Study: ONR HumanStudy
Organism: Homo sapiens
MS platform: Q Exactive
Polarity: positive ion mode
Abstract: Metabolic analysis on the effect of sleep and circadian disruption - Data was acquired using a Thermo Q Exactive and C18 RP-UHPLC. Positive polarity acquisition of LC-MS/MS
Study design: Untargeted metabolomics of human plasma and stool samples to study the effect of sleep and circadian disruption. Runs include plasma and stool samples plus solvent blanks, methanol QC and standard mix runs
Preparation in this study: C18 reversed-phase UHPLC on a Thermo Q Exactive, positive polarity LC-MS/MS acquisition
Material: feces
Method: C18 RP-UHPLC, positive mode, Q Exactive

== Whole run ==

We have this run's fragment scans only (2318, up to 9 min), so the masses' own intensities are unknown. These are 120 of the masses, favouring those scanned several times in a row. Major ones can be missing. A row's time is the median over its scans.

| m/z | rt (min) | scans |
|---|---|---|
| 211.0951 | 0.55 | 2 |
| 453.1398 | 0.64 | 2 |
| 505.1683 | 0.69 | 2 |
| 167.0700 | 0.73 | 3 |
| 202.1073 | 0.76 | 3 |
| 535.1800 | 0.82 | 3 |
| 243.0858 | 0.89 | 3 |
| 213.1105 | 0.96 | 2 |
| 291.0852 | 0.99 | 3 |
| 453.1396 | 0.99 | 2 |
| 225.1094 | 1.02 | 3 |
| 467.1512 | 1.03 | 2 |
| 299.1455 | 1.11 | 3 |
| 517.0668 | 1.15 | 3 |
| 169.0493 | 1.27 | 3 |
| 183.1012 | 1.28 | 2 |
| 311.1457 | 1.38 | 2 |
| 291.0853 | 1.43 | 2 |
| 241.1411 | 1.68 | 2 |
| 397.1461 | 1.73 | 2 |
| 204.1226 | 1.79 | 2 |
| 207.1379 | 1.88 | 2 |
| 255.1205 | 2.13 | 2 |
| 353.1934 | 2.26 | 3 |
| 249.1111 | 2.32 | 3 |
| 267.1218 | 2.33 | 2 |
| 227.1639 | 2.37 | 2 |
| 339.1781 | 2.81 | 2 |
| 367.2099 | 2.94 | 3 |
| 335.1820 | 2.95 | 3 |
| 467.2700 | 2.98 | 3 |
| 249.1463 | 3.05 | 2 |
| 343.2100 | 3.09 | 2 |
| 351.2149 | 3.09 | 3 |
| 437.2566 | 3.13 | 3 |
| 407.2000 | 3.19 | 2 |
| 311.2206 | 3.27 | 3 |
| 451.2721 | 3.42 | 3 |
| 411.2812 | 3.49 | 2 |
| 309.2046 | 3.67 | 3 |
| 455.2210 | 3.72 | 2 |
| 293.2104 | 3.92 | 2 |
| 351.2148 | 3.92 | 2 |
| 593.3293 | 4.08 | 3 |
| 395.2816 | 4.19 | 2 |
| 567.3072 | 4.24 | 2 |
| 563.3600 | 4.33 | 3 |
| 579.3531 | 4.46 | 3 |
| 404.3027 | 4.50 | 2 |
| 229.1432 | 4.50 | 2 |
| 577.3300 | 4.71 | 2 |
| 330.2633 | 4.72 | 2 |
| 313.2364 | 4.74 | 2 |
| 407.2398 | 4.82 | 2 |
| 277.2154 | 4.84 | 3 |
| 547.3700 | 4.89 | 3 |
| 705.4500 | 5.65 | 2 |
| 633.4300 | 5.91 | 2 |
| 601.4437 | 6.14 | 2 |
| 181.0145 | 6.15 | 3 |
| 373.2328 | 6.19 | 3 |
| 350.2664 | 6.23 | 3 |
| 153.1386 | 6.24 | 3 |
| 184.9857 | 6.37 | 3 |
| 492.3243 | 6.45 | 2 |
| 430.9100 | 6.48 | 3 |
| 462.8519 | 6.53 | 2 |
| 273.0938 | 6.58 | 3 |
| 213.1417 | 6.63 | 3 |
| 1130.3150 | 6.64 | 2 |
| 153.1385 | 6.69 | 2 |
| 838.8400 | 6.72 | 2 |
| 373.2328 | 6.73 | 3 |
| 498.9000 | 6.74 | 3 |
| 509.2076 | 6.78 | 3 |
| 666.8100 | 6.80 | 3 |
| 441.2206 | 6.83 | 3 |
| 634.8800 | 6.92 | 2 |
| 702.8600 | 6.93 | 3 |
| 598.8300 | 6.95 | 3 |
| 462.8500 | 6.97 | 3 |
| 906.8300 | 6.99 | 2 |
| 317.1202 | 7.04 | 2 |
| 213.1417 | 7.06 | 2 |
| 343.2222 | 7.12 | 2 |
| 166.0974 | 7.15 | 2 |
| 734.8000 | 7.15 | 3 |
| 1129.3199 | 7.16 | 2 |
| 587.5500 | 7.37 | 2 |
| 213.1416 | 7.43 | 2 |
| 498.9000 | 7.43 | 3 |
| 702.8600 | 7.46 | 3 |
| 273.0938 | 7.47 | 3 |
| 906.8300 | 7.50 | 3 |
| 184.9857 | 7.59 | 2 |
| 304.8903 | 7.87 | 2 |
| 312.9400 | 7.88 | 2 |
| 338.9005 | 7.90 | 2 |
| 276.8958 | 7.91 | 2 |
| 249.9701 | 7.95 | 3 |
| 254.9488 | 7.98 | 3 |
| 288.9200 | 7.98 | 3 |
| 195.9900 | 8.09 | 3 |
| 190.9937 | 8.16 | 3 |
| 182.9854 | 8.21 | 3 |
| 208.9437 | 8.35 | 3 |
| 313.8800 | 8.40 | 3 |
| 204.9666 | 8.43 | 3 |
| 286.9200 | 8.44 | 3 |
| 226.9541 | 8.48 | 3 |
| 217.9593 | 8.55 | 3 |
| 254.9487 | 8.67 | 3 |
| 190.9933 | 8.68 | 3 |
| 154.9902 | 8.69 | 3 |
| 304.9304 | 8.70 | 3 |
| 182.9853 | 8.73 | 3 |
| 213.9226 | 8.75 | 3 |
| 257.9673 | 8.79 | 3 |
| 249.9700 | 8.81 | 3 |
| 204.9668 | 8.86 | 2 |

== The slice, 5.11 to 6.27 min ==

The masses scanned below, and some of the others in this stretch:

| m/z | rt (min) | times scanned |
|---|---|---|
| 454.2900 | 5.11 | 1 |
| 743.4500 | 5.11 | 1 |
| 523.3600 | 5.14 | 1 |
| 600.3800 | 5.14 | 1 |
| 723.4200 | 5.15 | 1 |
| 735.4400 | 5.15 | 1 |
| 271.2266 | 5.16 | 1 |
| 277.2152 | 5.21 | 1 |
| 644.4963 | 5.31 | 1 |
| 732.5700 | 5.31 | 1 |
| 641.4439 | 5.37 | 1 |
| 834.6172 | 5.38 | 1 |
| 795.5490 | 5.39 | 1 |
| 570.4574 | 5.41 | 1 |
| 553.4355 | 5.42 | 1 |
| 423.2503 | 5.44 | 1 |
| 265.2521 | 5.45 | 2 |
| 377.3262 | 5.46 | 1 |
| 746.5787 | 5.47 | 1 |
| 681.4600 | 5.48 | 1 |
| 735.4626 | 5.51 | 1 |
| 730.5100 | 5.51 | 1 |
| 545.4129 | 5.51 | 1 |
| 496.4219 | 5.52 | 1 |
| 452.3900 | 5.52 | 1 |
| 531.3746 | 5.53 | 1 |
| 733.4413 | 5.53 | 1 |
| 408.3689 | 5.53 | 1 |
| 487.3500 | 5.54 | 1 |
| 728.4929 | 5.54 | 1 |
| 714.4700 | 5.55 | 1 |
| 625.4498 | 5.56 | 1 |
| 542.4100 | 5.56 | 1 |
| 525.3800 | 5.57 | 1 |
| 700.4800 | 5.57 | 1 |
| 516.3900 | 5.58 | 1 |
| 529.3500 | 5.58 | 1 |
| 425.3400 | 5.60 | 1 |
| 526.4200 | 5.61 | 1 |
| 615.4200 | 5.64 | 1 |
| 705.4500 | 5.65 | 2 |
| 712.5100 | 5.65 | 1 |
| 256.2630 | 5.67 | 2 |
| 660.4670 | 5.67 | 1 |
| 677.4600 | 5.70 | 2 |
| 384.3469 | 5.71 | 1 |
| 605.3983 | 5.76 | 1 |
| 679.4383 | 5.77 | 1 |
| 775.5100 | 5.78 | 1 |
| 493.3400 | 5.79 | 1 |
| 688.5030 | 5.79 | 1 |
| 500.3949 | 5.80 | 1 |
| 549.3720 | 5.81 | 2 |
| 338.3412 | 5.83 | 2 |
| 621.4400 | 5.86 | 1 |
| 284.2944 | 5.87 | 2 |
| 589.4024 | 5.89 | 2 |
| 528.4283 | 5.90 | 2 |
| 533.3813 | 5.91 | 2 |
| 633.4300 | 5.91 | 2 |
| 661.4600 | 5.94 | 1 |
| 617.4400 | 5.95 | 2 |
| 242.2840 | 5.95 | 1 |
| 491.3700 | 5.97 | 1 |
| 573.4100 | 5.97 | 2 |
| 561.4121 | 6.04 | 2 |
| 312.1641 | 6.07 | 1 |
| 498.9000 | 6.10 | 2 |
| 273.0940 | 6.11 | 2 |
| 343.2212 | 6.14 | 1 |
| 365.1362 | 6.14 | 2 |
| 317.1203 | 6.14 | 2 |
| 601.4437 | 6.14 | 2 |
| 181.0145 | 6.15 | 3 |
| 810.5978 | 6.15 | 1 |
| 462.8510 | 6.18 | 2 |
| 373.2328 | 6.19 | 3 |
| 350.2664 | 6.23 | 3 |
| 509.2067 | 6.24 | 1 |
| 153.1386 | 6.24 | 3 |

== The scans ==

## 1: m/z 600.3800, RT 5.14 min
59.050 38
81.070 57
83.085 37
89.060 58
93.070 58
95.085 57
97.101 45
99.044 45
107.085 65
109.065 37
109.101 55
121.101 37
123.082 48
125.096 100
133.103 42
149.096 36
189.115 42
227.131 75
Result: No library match. No confident formula. By mass alone: 109.101 C8H13+, 107.085 C8H11+, 97.101 C7H13+, 95.085 C7H11+, 93.070 C7H9+, 89.060 C4H9O2+, 83.085 C6H11+, 81.070 C6H9+, 59.050 C3H7O+. Commonly read as 89.060 (polyethylene glycol unit), though other structures fit.

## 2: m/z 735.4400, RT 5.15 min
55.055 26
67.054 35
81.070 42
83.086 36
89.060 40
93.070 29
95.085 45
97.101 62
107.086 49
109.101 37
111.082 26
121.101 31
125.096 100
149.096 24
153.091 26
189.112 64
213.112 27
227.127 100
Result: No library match. No confident formula. By mass alone: 109.101 C8H13+, 107.086 C8H11+, 97.101 C7H13+, 95.085 C7H11+, 93.070 C7H9+, 89.060 C4H9O2+, 83.086 C6H11+, 81.070 C6H9+, 67.054 C5H7+, 55.055 C4H7+. Commonly read as 89.060 (polyethylene glycol unit), though other structures fit.

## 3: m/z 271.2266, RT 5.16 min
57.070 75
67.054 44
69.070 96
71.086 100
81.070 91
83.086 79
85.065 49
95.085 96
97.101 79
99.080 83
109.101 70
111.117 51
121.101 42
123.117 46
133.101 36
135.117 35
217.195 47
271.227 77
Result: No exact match. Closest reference: 8-hydroxy-8-(3-octyloxiran-2-yl)octanoic acid, CCCCCCCCC1OC1C(O)CCCCCCC(=O)O ([M+H-H2O]+ 297.2424), shifted by -26.0157 (-C2H2). That gives C16H31O3+. The link is tentative.
Fragment ions: 271.227: precursor; 217.195: C16H25+ (loss of 3 H2O); 135.117: C10H15+; 133.101: C10H13+; 123.117: C9H15+; 111.117: C8H15+; 109.101: C8H13+; 99.080: C6H11O+; 97.101: C7H13+; 95.085: C7H11+; 85.065: C5H9O+; 83.086: C6H11+; 81.070: C6H9+; 71.086: C5H11+; 69.070: C5H9+; 67.054: C5H7+; 57.070: C4H9+

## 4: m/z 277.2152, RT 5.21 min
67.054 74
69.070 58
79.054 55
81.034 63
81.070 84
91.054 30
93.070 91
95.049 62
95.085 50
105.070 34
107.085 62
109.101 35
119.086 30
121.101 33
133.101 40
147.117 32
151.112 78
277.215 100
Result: The ion is C18H29O2+.
Fragment ions: 277.215: precursor; 151.112: C10H15O+; 147.117: C11H15+; 133.101: C10H13+; 119.086: C9H11+; 109.101: C8H13+; 107.085: C8H11+; 105.070: C8H9+; 95.085: C7H11+; 95.049: C6H7O+; 93.070: C7H9+; 91.054: C7H7+; 81.070: C6H9+; 81.034: C5H5O+; 79.054: C6H7+; 69.070: C5H9+; 67.054: C5H7+

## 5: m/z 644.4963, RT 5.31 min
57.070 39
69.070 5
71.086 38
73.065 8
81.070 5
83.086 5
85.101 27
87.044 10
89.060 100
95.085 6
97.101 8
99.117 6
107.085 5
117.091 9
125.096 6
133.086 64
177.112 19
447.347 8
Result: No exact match. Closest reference: Polidocanol, CCCCCCCCCCCCOCCOCCOCCOCCOCCOCCOCCOCCOCCO ([M+NH4]+ 600.4681), shifted by +44.0262 (+C2H4O). Likely C32H66O11, observed as [M+NH4]+. Treat the relationship as a lead only.
Fragment ions: 177.112: C8H17O4+; 133.086: C6H13O3+; 117.091: C6H13O2+; 99.117: C7H15+; 97.101: C7H13+; 89.060: C4H9O2+; 87.044: C4H7O2+; 85.101: C6H13+; 83.086: C6H11+; 73.065: C4H9O+; 71.086: C5H11+; 69.070: C5H9+; 57.070: C4H9+

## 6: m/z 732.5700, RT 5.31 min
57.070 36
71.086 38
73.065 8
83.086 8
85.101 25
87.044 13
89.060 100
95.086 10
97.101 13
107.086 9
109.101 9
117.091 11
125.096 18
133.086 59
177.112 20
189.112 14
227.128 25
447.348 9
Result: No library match. No confident formula. By mass alone: 109.101 C8H13+, 107.086 C8H11+, 97.101 C7H13+, 95.086 C7H11+, 89.060 C4H9O2+, 87.044 C4H7O2+, 85.101 C6H13+, 83.086 C6H11+, 71.086 C5H11+, 57.070 C4H9+. Commonly read as 89.060 (polyethylene glycol unit), though other structures fit.

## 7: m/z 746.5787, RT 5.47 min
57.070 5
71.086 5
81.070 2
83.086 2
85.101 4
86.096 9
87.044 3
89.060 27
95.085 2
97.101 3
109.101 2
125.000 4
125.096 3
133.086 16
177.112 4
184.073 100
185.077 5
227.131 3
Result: Tentatively the lipid SM 35:3;O3 (C40H77N2O7P, [M+NH4]+).
Fragment ions: 184.073: C5H15NO4P+; 86.096: C5H12N+; 71.086: C5H11+; 57.070: C4H9+

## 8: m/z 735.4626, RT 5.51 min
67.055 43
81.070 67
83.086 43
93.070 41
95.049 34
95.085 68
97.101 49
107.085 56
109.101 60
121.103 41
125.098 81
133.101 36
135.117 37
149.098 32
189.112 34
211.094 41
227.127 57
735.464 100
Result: The ion is C39H68NaO11+. This ion alone may not settle the call.
Fragment ions: 735.464: precursor; 227.127: C12H19O4+; 211.094: C9H16NaO4+; 189.112: C9H17O4+; 135.117: C10H15+; 133.101: C10H13+; 109.101: C8H13+; 107.085: C8H11+; 97.101: C7H13+; 95.085: C7H11+; 95.049: C6H7O+; 93.070: C7H9+; 83.086: C6H11+; 81.070: C6H9+; 67.055: C5H7+

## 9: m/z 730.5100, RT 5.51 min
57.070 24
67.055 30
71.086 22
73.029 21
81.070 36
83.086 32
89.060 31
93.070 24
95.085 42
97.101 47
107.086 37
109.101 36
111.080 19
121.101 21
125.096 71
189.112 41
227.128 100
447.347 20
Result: Best ion formula, uncertain: C39H72NO11+.
Fragment ions: 447.347: C28H47O4+; 227.128: C12H19O4+; 189.112: C9H17O4+; 111.080: C7H11O+; 109.101: C8H13+; 107.086: C8H11+; 97.101: C7H13+; 95.085: C7H11+; 93.070: C7H9+; 83.086: C6H11+; 81.070: C6H9+; 73.029: C3H5O2+; 71.086: C5H11+; 67.055: C5H7+; 57.070: C4H9+

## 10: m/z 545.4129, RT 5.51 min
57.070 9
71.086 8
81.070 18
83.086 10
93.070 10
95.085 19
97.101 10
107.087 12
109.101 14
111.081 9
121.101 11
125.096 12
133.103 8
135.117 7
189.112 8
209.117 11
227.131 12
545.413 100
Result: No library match. No confident formula. By mass alone: 135.117 C10H15+, 109.101 C8H13+, 107.087 C8H11+, 97.101 C7H13+, 95.085 C7H11+, 93.070 C7H9+, 83.086 C6H11+, 81.070 C6H9+, 71.086 C5H11+, 57.070 C4H9+.

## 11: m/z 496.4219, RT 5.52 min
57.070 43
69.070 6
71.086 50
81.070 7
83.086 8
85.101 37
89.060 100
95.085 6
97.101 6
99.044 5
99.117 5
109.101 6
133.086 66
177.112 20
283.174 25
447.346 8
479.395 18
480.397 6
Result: [M+NH4]+ of C26H54O7; a weak lead is 3,6,9,12,15,18-Hexaoxadotriacontan-1-ol, CCCCCCCCCCCCCCOCCOCCOCCOCCOCCOCCO or something close to it.
Fragment ions: 479.395: C26H55O7+ (loss of NH3); 283.174: C12H27O7+; 109.101: C8H13+; 99.117: C7H15+; 99.044: C5H7O2+; 97.101: C7H13+; 95.085: C7H11+; 85.101: C6H13+; 83.086: C6H11+; 81.070: C6H9+; 71.086: C5H11+; 69.070: C5H9+; 57.070: C4H9+

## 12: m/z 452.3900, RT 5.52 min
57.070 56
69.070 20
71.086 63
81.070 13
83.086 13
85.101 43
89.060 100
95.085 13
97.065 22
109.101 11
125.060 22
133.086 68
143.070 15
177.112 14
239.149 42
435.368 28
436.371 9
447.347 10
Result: [M+NH4]+ of C24H50O6; a weak lead is CCCCCCCCCCCCCCOCCOCCOCCOCCOCCO or something close to it.
Fragment ions: 435.368: C24H51O6+ (loss of NH3); 239.149: C10H23O6+; 143.070: C7H11O3+; 125.060: C7H9O2+; 109.101: C8H13+; 97.065: C6H9O+; 95.085: C7H11+; 85.101: C6H13+; 83.086: C6H11+; 81.070: C6H9+; 71.086: C5H11+; 69.070: C5H9+; 57.070: C4H9+

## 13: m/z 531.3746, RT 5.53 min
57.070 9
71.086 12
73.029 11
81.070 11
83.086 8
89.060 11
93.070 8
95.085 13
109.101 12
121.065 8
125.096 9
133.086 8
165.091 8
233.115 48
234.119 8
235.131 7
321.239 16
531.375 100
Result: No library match. Formula candidates: C26H51N4O7+ 0.09. By mass alone: 109.101 C8H13+, 95.085 C7H11+, 93.070 C7H9+, 89.060 C4H9O2+, 83.086 C6H11+, 81.070 C6H9+, 73.029 C3H5O2+, 71.086 C5H11+, 57.070 C4H9+. Commonly read as 89.060 (polyethylene glycol unit), though other structures fit.

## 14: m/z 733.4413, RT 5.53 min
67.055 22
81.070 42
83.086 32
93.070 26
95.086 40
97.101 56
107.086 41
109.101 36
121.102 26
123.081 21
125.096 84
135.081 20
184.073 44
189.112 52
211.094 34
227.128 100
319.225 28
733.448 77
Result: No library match. No confident formula. By mass alone: 109.101 C8H13+, 107.086 C8H11+, 97.101 C7H13+, 95.086 C7H11+, 93.070 C7H9+, 83.086 C6H11+, 81.070 C6H9+, 67.055 C5H7+.

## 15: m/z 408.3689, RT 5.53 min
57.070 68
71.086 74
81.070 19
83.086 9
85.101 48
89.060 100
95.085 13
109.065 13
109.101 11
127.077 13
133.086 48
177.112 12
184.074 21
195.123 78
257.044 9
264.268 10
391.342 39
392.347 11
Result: [M+NH4]+ of C22H46O5; a weak lead is 2-[2-[2-(2-tetradecoxyethoxy)ethoxy]ethoxy]ethanol, CCCCCCCCCCCCCCOCCOCCOCCOCCO or something close to it.
Fragment ions: 391.342: C22H47O5+ (loss of NH3); 195.123: C8H19O5+; 109.101: C8H13+; 109.065: C7H9O+; 95.085: C7H11+; 85.101: C6H13+; 83.086: C6H11+; 81.070: C6H9+; 71.086: C5H11+; 57.070: C4H9+

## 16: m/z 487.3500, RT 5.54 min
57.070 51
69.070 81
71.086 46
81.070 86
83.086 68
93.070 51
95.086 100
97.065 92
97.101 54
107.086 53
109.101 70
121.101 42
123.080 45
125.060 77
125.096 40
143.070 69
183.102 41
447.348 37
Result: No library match. No confident formula. By mass alone: 109.101 C8H13+, 107.086 C8H11+, 97.101 C7H13+, 95.086 C7H11+, 93.070 C7H9+, 83.086 C6H11+, 81.070 C6H9+, 71.086 C5H11+, 69.070 C5H9+, 57.070 C4H9+.

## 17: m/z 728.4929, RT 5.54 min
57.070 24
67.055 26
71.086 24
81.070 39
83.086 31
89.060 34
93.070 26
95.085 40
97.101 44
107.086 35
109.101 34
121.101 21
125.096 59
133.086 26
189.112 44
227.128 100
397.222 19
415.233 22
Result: Best ion formula, uncertain: C39H70NO11+.
Fragment ions: 415.233: C21H35O8+; 397.222: C21H33O7+; 227.128: C12H19O4+; 189.112: C9H17O4+; 109.101: C8H13+; 107.086: C8H11+; 97.101: C7H13+; 95.085: C7H11+; 93.070: C7H9+; 83.086: C6H11+; 81.070: C6H9+; 71.086: C5H11+; 67.055: C5H7+; 57.070: C4H9+

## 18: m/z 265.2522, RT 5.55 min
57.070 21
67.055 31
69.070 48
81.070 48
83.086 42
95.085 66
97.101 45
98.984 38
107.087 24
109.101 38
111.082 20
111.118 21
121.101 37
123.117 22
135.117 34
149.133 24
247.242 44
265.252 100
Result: The ion is C18H33O+.
Fragment ions: 265.252: precursor; 247.242: C18H31+ (loss of H2O); 149.133: C11H17+; 135.117: C10H15+; 123.117: C9H15+; 109.101: C8H13+; 97.101: C7H13+; 95.085: C7H11+; 83.086: C6H11+; 81.070: C6H9+; 69.070: C5H9+; 67.055: C5H7+; 57.070: C4H9+

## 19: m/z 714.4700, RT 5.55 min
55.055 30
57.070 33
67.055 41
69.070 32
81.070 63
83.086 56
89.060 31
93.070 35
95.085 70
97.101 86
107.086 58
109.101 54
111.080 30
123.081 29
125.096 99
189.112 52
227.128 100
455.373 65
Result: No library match. Formula candidates: C38H69NO9P+ 0.23. By mass alone: 109.101 C8H13+, 107.086 C8H11+, 97.101 C7H13+, 95.085 C7H11+, 93.070 C7H9+, 89.060 C4H9O2+, 83.086 C6H11+, 81.070 C6H9+, 69.070 C5H9+, 67.055 C5H7+, 57.070 C4H9+, 55.055 C4H7+. Commonly read as 89.060 (polyethylene glycol unit), though other structures fit.

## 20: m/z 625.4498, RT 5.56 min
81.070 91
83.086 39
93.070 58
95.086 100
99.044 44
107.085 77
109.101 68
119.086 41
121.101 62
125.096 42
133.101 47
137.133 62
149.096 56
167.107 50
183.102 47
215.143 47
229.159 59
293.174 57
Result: Best ion formula, uncertain: C32H65O11+. This ion alone may not settle the call.
Fragment ions: 293.174: C17H25O4+; 229.159: C16H21O+; 215.143: C15H19O+; 183.102: C10H15O3+; 167.107: C10H15O2+; 149.096: C10H13O+; 137.133: C10H17+; 133.101: C10H13+; 119.086: C9H11+; 109.101: C8H13+; 107.085: C8H11+; 99.044: C5H7O2+; 95.086: C7H11+; 93.070: C7H9+; 83.086: C6H11+; 81.070: C6H9+

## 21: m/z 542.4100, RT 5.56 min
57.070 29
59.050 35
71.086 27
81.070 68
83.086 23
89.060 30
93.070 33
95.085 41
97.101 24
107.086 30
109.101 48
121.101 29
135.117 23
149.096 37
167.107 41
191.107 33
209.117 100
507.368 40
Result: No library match. No confident formula. By mass alone: 135.117 C10H15+, 109.101 C8H13+, 107.086 C8H11+, 97.101 C7H13+, 95.085 C7H11+, 93.070 C7H9+, 89.060 C4H9O2+, 83.086 C6H11+, 81.070 C6H9+, 71.086 C5H11+, 59.050 C3H7O+, 57.070 C4H9+. Commonly read as 89.060 (polyethylene glycol unit), though other structures fit.

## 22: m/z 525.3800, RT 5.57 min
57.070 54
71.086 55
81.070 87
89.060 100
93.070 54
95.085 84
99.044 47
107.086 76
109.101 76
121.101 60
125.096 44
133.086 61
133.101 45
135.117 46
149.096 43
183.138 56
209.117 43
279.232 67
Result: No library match. Formula candidates: C30H53O7+ 0.40. By mass alone: 135.117 C10H15+, 133.101 C10H13+, 109.101 C8H13+, 107.086 C8H11+, 95.085 C7H11+, 93.070 C7H9+, 89.060 C4H9O2+, 81.070 C6H9+, 71.086 C5H11+, 57.070 C4H9+. Commonly read as 89.060 (polyethylene glycol unit), though other structures fit.

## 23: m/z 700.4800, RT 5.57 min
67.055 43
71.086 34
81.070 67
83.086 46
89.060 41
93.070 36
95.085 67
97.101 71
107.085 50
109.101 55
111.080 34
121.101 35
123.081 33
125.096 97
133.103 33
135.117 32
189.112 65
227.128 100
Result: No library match. Formula candidates: C38H70NO8S+ 0.11. By mass alone: 135.117 C10H15+, 109.101 C8H13+, 107.085 C8H11+, 97.101 C7H13+, 95.085 C7H11+, 93.070 C7H9+, 89.060 C4H9O2+, 83.086 C6H11+, 81.070 C6H9+, 71.086 C5H11+, 67.055 C5H7+. Commonly read as 89.060 (polyethylene glycol unit), though other structures fit.

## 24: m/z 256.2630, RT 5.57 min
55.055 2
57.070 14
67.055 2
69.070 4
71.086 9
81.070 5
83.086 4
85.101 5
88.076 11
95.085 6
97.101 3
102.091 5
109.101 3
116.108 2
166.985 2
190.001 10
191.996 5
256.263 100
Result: [M+H]+ of C16H33NO; a weak lead is Palmitamide, CCCCCCCCCCCCCCCC(N)=O or something close to it. Likely class: Fatty Acyls.
Fragment ions: 256.263: precursor; 109.101: C8H13+; 102.091: C5H12NO+; 97.101: C7H13+; 95.085: C7H11+; 88.076: C4H10NO+; 85.101: C6H13+; 83.086: C6H11+; 81.070: C6H9+; 71.086: C5H11+; 69.070: C5H9+; 67.055: C5H7+; 57.070: C4H9+; 55.055: C4H7+

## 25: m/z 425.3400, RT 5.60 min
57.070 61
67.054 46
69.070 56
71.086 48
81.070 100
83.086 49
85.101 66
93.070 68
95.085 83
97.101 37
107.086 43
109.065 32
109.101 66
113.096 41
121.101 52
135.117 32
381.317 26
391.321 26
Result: Best ion formula, uncertain: C29H45O2+.
Fragment ions: 381.317: C27H41O+ (loss of C2H4O); 135.117: C10H15+; 113.096: C7H13O+; 109.101: C8H13+; 109.065: C7H9O+; 107.086: C8H11+; 97.101: C7H13+; 95.085: C7H11+; 93.070: C7H9+; 85.101: C6H13+; 83.086: C6H11+; 81.070: C6H9+; 71.086: C5H11+; 69.070: C5H9+; 67.054: C5H7+; 57.070: C4H9+

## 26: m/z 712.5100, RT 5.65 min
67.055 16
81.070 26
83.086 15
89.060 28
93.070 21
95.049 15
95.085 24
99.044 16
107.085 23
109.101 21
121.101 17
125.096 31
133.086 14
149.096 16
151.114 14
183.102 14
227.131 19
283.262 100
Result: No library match. No confident formula. By mass alone: 109.101 C8H13+, 107.085 C8H11+, 95.085 C7H11+, 93.070 C7H9+, 89.060 C4H9O2+, 83.086 C6H11+, 81.070 C6H9+, 67.055 C5H7+. Commonly read as 89.060 (polyethylene glycol unit), though other structures fit.

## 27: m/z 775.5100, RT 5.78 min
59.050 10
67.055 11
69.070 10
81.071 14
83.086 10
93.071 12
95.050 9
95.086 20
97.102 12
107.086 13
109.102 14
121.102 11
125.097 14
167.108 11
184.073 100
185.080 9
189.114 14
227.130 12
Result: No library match. No confident formula. By mass alone: 109.102 C8H13+, 107.086 C8H11+, 97.102 C7H13+, 95.086 C7H11+, 95.050 C6H7O+, 93.071 C7H9+, 83.086 C6H11+, 81.071 C6H9+, 69.070 C5H9+, 67.055 C5H7+, 59.050 C3H7O+.

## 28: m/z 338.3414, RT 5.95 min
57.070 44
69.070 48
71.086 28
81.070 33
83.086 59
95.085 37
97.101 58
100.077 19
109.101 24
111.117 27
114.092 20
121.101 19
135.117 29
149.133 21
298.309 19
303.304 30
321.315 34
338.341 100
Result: Lipid FA 22:1 amide (C22H43NO, [M+H]+), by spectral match.
Fragment ions: 338.341: precursor; 321.315: C22H41O+ (loss of NH3); 303.304: C22H39+ (loss of H2O + NH3); 149.133: C11H17+; 135.117: C10H15+; 114.092: C6H12NO+; 111.117: C8H15+; 109.101: C8H13+; 100.077: C5H10NO+; 97.101: C7H13+; 95.085: C7H11+; 83.086: C6H11+; 81.070: C6H9+; 71.086: C5H11+; 69.070: C5H9+; 57.070: C4H9+

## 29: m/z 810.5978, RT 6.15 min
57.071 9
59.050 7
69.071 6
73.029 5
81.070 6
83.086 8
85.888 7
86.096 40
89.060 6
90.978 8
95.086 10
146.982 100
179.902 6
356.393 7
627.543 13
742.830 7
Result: Best ion formula, uncertain: C46H85NO8P+. A better scan would help confirm this. Some main peaks are unassigned, so the spectrum may be mixed.

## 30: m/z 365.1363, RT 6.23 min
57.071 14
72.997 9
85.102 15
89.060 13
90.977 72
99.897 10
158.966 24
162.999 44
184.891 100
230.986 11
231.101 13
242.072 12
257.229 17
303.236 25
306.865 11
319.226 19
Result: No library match. No confident formula. By mass alone: 89.060 C4H9O2+, 85.102 C6H13+, 57.071 C4H9+.

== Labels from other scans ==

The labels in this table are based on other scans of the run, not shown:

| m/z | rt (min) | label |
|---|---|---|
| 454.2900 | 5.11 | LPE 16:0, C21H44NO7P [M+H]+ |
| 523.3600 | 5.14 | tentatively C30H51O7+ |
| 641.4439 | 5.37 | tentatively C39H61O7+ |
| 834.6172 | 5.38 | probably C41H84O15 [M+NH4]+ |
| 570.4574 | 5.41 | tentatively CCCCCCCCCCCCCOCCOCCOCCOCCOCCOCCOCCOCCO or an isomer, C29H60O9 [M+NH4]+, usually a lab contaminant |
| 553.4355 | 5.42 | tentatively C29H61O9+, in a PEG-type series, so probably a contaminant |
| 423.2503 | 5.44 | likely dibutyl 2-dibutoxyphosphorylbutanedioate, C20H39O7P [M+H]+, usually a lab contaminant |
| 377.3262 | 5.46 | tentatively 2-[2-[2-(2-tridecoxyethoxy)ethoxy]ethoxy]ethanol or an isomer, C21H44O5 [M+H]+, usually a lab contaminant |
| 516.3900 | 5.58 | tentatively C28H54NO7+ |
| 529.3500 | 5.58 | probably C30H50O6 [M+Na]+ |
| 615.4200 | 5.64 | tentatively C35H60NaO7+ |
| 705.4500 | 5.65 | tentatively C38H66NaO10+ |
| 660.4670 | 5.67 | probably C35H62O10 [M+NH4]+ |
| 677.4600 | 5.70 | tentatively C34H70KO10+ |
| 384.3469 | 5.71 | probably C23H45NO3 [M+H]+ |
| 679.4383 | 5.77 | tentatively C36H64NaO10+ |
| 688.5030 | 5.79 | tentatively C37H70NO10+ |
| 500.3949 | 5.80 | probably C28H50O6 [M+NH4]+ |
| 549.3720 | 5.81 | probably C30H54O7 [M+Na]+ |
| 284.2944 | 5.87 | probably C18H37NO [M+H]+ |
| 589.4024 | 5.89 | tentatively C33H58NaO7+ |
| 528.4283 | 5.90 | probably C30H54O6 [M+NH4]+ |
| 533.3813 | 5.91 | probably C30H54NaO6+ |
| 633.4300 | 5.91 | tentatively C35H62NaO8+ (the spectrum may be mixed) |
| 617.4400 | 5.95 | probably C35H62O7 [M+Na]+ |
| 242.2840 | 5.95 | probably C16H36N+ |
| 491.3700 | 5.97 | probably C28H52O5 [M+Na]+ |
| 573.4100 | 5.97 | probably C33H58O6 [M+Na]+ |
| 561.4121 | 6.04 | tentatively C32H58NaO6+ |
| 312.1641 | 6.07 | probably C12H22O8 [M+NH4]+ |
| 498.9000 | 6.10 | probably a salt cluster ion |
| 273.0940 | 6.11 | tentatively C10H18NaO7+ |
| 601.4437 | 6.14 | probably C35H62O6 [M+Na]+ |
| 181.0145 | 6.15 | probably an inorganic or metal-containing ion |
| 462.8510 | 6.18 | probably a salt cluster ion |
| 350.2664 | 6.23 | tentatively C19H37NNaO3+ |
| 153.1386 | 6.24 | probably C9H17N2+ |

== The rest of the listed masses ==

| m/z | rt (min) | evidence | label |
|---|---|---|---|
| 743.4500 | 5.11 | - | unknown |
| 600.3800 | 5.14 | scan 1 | unknown |
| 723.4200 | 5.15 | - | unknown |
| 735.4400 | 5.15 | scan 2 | unknown |
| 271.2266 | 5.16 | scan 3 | C16H31O3+ |
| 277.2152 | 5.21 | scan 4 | C18H29O2+ |
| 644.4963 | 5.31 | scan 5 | probably C32H66O11 [M+NH4]+, in a PEG-type series, so probably a contaminant |
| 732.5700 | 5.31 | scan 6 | unknown |
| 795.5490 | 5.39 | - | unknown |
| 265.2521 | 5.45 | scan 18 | C18H33O+ |
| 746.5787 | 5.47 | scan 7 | tentatively SM 35:3;O3, C40H77N2O7P [M+NH4]+ |
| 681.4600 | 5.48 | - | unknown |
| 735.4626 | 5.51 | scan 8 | probably C39H68NaO11+ |
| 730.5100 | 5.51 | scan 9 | tentatively C39H72NO11+ |
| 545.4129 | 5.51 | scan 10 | unknown |
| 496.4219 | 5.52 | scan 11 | tentatively 3,6,9,12,15,18-Hexaoxadotriacontan-1-ol or an isomer, C26H54O7 [M+NH4]+, usually a lab contaminant |
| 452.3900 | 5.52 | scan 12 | tentatively CCCCCCCCCCCCCCOCCOCCOCCOCCOCCO or an isomer, C24H50O6 [M+NH4]+, usually a lab contaminant |
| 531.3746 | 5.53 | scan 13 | unknown |
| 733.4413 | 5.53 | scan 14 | unknown |
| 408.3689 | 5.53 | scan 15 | tentatively 2-[2-[2-(2-tetradecoxyethoxy)ethoxy]ethoxy]ethanol or an isomer, C22H46O5 [M+NH4]+, usually a lab contaminant |
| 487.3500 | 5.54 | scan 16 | unknown |
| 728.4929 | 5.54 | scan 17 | tentatively C39H70NO11+ |
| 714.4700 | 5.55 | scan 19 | unknown |
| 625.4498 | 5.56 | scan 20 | tentatively C32H65O11+ |
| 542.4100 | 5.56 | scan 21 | unknown |
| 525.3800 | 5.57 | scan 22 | unknown |
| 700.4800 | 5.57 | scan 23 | unknown |
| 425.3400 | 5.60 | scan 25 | tentatively C29H45O2+ |
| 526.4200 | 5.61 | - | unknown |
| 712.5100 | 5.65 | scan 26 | unknown |
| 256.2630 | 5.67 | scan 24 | tentatively Palmitamide or an isomer, C16H33NO [M+H]+, usually a lab contaminant |
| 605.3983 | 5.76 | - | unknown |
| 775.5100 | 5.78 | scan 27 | unknown |
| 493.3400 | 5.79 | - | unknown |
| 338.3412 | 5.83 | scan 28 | putatively FA 22:1 amide, C22H43NO [M+H]+, usually a lab contaminant |
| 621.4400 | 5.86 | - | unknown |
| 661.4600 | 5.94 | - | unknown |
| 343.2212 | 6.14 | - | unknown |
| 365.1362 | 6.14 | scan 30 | unknown |
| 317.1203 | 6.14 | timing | probably [M+Na]+ of the molecule that gives 312.1641 (C12H22O8) |
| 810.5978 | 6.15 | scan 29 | tentatively C46H85NO8P+ (the spectrum may be mixed) |
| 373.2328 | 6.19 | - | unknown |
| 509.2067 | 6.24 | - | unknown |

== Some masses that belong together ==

- At 6.07 min, 2 masses probably come from one molecule, C12H22O8: 312.1641 [M+NH4]+ and 317.1203 [M+Na]+.